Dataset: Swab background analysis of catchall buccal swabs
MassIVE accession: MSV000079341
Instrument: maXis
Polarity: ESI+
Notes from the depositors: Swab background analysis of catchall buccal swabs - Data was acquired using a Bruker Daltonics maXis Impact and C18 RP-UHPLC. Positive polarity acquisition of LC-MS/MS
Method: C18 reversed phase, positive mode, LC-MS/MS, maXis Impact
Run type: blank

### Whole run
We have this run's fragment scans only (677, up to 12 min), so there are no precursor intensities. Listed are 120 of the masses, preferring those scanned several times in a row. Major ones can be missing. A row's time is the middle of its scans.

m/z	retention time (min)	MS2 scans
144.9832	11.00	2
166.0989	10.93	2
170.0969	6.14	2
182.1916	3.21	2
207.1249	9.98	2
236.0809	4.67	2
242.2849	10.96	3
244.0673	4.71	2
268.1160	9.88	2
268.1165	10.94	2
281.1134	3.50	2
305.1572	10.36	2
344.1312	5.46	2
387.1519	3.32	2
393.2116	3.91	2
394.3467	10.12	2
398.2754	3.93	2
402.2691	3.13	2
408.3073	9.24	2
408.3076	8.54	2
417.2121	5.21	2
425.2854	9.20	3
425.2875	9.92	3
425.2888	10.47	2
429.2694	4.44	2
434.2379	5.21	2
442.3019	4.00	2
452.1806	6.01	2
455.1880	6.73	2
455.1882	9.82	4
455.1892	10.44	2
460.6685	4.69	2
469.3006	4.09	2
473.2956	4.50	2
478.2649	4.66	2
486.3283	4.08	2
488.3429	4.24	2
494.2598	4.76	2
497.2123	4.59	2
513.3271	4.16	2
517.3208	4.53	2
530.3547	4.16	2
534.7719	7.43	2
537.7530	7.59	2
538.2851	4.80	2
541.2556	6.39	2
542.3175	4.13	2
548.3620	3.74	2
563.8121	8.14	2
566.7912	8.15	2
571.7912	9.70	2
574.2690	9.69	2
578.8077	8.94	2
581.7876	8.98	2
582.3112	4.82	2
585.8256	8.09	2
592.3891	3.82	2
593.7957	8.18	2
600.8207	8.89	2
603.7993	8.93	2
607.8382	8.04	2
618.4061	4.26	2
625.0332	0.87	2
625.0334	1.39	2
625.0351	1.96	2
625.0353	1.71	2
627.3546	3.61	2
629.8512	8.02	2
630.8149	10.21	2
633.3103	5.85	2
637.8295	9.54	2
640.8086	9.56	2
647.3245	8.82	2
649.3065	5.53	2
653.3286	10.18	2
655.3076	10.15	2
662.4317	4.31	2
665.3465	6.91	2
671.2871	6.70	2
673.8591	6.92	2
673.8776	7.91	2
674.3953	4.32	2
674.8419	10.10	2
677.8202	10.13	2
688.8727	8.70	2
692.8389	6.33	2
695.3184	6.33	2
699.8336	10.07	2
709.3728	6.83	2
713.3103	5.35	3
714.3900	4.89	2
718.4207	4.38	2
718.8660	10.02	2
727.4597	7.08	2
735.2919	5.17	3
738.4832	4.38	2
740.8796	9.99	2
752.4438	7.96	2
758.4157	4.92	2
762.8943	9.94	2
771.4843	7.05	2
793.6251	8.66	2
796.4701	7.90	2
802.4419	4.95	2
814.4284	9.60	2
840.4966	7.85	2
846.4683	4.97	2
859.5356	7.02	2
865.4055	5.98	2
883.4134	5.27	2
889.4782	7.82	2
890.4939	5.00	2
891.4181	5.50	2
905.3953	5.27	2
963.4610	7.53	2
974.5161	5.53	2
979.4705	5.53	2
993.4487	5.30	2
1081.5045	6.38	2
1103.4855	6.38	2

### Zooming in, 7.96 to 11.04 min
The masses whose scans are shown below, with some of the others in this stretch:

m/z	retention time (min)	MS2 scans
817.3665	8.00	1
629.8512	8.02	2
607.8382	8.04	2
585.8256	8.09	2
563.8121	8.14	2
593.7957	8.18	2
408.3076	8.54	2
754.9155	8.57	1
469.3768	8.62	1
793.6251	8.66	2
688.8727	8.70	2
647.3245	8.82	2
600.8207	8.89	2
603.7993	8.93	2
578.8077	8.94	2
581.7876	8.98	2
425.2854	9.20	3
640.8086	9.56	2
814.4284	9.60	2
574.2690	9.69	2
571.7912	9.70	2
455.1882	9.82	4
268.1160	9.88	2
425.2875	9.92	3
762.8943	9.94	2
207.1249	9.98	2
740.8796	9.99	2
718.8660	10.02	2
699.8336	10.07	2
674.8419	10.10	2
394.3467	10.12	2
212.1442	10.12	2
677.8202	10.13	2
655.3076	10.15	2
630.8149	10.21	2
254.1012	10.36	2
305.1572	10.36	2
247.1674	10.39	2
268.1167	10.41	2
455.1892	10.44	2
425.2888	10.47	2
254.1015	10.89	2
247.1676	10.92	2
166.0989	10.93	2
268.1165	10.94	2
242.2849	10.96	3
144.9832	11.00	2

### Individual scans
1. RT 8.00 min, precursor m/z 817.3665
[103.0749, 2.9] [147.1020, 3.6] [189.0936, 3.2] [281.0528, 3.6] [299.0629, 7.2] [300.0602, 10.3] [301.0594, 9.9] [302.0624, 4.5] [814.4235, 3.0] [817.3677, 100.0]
No annotation.

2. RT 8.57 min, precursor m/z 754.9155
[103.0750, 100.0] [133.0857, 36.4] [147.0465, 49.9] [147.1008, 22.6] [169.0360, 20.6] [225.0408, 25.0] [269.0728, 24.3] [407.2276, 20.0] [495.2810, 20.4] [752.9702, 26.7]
Not annotated.

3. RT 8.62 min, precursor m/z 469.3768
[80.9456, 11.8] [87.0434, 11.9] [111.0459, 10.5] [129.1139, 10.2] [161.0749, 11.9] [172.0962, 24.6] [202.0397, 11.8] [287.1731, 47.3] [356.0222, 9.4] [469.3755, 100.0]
Fragments with one fitting formula: 111.0459 C6H7O2+, 87.0434 C4H7O2+.

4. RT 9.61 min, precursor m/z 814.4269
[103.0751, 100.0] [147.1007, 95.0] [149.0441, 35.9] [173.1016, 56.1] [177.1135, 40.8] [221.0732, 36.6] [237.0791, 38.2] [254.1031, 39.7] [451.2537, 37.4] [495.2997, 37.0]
Unassigned.

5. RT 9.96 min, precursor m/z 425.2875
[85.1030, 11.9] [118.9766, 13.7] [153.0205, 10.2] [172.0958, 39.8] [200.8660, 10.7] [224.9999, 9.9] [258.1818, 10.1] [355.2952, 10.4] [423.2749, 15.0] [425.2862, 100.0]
Fragments with one fitting formula: 85.1030 C6H13+.

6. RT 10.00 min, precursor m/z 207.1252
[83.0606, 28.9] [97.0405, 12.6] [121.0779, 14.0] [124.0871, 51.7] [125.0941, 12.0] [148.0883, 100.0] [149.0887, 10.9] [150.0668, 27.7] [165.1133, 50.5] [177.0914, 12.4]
Ion formula probably C10H15N4O+. A better scan would help confirm this. Confidence 0.64.
Fragment ions:
- 83.0606: C4H7N2+
- 97.0405: C4H5N2O+
- 121.0779: C7H9N2+ (C3H6N2O lost)
- 124.0871: C6H10N3+ (C4H5NO lost)
- 148.0883: C8H10N3+ (C2H5NO lost)
- 150.0668: C7H8N3O+ (C3H7N lost)
- 165.1133: C8H13N4+ (C2H2O lost)

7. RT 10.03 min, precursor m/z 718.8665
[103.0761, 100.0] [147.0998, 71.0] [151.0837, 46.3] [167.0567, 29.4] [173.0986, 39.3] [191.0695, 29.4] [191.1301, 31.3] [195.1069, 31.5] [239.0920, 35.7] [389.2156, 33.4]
No confident match or formula.

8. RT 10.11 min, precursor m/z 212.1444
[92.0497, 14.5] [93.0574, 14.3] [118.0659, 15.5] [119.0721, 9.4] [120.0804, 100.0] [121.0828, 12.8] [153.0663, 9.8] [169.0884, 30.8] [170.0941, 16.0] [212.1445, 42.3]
Ion formula probably C15H18N+. Confidence 0.57.
Possible structures for C15H17N [M+H]+ (probability):
- N-phenyl-4-propan-2-ylaniline, CC(C)c1ccc(Nc2ccccc2)cc1: 0.29
- other: 0.71
Fragment ions:
- 92.0497: C6H6N+
- 118.0659: C8H8N+ (C7H10 lost)
- 120.0804: C8H10N+ (C7H8 lost)
- 212.1445: precursor

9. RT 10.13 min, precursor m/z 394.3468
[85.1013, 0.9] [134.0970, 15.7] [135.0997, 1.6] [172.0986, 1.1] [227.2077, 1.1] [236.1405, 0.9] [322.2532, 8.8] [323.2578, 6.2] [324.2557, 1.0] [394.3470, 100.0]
Tentatively DODPA, CC(C)(C)CC(C)(C)c1ccc(Nc2ccc(C(C)(C)CC(C)(C)C)cc2)cc1 (C28H43N, [M+H]+). Confidence 0.54. Class: Benzene and substituted derivatives.
Possible structures for C28H43N [M+H]+ (probability):
- DODPA, CC(C)(C)CC(C)(C)c1ccc(Nc2ccc(C(C)(C)CC(C)(C)C)cc2)cc1: 0.54
- CCC(C)CC(C)(C)c1ccc(Nc2ccc(C(C)(C)CC(C)(C)C)cc2)cc1: 0.07
- other: 0.39
Fragment ions:
- 85.1013: C6H13+
- 134.0970: C9H12N+
- 322.2532: C23H32N+ (C5H12 lost)
- 394.3470: precursor

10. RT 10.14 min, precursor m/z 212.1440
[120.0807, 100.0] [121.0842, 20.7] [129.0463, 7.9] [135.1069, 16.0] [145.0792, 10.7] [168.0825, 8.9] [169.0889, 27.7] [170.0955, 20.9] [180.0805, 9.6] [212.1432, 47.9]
Likely formula C15H17N ([M+H]+, ion C15H18N+). Confidence 0.91.
Possible structures for C15H17N [M+H]+ (probability):
- N-phenyl-4-propan-2-ylaniline, CC(C)c1ccc(Nc2ccccc2)cc1: 0.19
- N-phenyl-3-propan-2-ylaniline, CC(C)c1cccc(Nc2ccccc2)c1: 0.03
- other: 0.78
Fragment ions:
- 120.0807: C8H10N+ (C7H8 lost)
- 168.0825: C12H10N+ (C3H8 lost)
- 170.0955: C12H12N+ (C3H6 lost)
- 212.1432: precursor

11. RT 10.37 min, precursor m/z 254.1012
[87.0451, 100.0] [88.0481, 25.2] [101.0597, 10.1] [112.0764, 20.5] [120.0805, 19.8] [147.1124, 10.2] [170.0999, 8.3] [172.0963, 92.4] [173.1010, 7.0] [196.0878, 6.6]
Formula candidates: C12H16NO5+ 0.63. Under C12H16NO5+: fragments: 172.0963 C8H14NO3+, 120.0805 C8H10N+, 112.0764 C6H10NO+, 101.0597 C5H9O2+, 87.0451 C4H7O2+.

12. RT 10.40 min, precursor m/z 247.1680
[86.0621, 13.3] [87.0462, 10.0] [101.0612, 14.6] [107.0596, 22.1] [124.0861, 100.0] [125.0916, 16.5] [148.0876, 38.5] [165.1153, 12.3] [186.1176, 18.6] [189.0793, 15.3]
Ion formula probably C16H23O2+. Some main peaks are unassigned, so the spectrum may be mixed.

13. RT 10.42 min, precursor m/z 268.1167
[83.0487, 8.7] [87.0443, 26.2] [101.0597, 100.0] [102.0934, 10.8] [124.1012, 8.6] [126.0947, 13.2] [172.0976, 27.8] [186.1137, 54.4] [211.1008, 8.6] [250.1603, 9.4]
Formula candidates: C13H18NO5+ 0.70. Under C13H18NO5+: peaks explained: 186.1137 C9H16NO3+, 172.0976 C8H14NO3+, 102.0934 C5H12NO+, 101.0597 C5H9O2+, 87.0443 C4H7O2+, 83.0487 C5H7O+.

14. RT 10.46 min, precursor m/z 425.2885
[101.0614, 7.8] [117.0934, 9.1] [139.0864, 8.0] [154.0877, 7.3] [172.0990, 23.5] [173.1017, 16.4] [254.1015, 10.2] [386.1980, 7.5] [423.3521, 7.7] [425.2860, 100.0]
Fragments with one fitting formula: 101.0614 C5H9O2+.

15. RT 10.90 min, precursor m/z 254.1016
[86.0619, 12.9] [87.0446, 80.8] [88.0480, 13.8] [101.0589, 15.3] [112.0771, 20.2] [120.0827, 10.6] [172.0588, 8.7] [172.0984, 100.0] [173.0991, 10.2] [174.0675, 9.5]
Formula candidates: C12H16NO5+ 0.76. Top candidate: [M+H]+ of C12H15NO5. Under C12H16NO5+: fragment formulas: 172.0984 C8H14NO3+, 172.0588 C7H10NO4+, 120.0827 C8H10N+, 112.0771 C6H10NO+, 101.0589 C5H9O2+, 87.0446 C4H7O2+, 86.0619 C4H8NO+.

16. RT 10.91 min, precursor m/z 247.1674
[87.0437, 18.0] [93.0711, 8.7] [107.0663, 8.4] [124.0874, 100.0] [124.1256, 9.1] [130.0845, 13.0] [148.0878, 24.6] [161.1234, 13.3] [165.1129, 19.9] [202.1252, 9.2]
Ion formula probably C12H19N6+. A better scan would help confirm this. Confidence 0.70.
Fragment ions:
- 93.0711: C7H9+
- 124.0874: C6H10N3+
- 148.0878: C8H10N3+ (C4H9N3 lost)
- 165.1129: C8H13N4+ (C4H6N2 lost)

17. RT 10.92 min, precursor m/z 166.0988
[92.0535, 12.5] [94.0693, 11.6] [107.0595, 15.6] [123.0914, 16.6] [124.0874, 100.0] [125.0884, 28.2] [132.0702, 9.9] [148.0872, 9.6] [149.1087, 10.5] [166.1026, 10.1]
Likely formula C8H11N3O ([M+H]+, ion C8H12N3O+). A better scan would help confirm this. Confidence 0.72.
Fragment ions:
- 107.0595: C6H7N2+ (C2H5NO lost)
- 123.0914: C7H11N2+ (HNCO lost)
- 124.0874: C6H10N3+ (C2H2O lost)
- 148.0872: C8H10N3+ (H2O lost)

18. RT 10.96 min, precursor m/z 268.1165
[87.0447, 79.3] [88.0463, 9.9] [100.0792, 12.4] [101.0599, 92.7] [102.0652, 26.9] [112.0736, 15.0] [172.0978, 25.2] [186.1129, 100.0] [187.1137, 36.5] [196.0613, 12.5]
Formula candidates: C13H18NO5+ 0.61. Under C13H18NO5+: assigned ions: 196.0613 C9H10NO4+, 186.1129 C9H16NO3+, 172.0978 C8H14NO3+, 101.0599 C5H9O2+, 87.0447 C4H7O2+.

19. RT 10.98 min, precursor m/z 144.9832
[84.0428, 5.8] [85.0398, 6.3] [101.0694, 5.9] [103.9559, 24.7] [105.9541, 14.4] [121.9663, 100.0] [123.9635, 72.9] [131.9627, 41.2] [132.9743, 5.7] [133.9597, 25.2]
Reads as inorganic or metal-containing ion. Confidence 0.80.

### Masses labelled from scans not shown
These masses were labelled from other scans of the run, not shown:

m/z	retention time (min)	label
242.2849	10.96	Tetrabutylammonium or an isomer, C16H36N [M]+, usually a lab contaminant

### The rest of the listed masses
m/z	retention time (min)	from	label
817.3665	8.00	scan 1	no label
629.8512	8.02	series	probably a PEG-type polymer or detergent, in a series 44.026 Da apart in neutral mass
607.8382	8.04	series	probably a PEG-type polymer or detergent, in a series 44.026 Da apart in neutral mass
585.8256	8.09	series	probably a PEG-type polymer or detergent, in a series 44.026 Da apart in neutral mass
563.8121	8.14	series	probably a PEG-type polymer or detergent, in a series 44.026 Da apart in neutral mass
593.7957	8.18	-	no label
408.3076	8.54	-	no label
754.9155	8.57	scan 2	no label
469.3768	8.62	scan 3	no label
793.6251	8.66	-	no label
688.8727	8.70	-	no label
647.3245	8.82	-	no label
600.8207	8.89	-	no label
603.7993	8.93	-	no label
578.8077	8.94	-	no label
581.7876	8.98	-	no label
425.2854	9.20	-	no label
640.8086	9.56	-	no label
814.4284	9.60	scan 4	no label
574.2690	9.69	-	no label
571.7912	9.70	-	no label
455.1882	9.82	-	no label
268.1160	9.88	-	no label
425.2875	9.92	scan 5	no label
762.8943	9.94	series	probably a PEG-type polymer or detergent, in a series 44.026 Da apart in neutral mass
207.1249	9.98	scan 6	tentatively C10H15N4O+
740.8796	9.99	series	probably a PEG-type polymer or detergent, in a series 44.026 Da apart in neutral mass
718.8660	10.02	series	probably a PEG-type polymer or detergent, in a series 44.026 Da apart in neutral mass
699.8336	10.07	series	probably a PEG-type polymer or detergent, in a series 44.026 Da apart in neutral mass
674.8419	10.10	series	probably a PEG-type polymer or detergent, in a series 44.026 Da apart in neutral mass
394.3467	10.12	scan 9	tentatively DODPA, C28H43N [M+H]+, usually a lab contaminant
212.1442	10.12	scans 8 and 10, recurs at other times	probably C15H17N [M+H]+ (perhaps background, or a peak's tail)
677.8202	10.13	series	probably a PEG-type polymer or detergent, in a series 44.026 Da apart in neutral mass
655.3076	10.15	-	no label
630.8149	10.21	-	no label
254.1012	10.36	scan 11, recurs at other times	no label (perhaps background, or a peak's tail)
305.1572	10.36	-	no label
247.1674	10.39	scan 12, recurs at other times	tentatively C16H23O2+ (the spectrum may be mixed) (perhaps background, or a peak's tail)
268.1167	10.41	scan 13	no label
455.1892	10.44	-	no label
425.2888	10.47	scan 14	no label
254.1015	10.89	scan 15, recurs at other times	no label (perhaps background, or a peak's tail)
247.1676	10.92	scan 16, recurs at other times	tentatively C12H19N6+ (perhaps background, or a peak's tail)
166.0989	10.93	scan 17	probably C8H11N3O [M+H]+
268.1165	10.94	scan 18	no label
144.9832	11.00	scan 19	probably an inorganic or metal-containing ion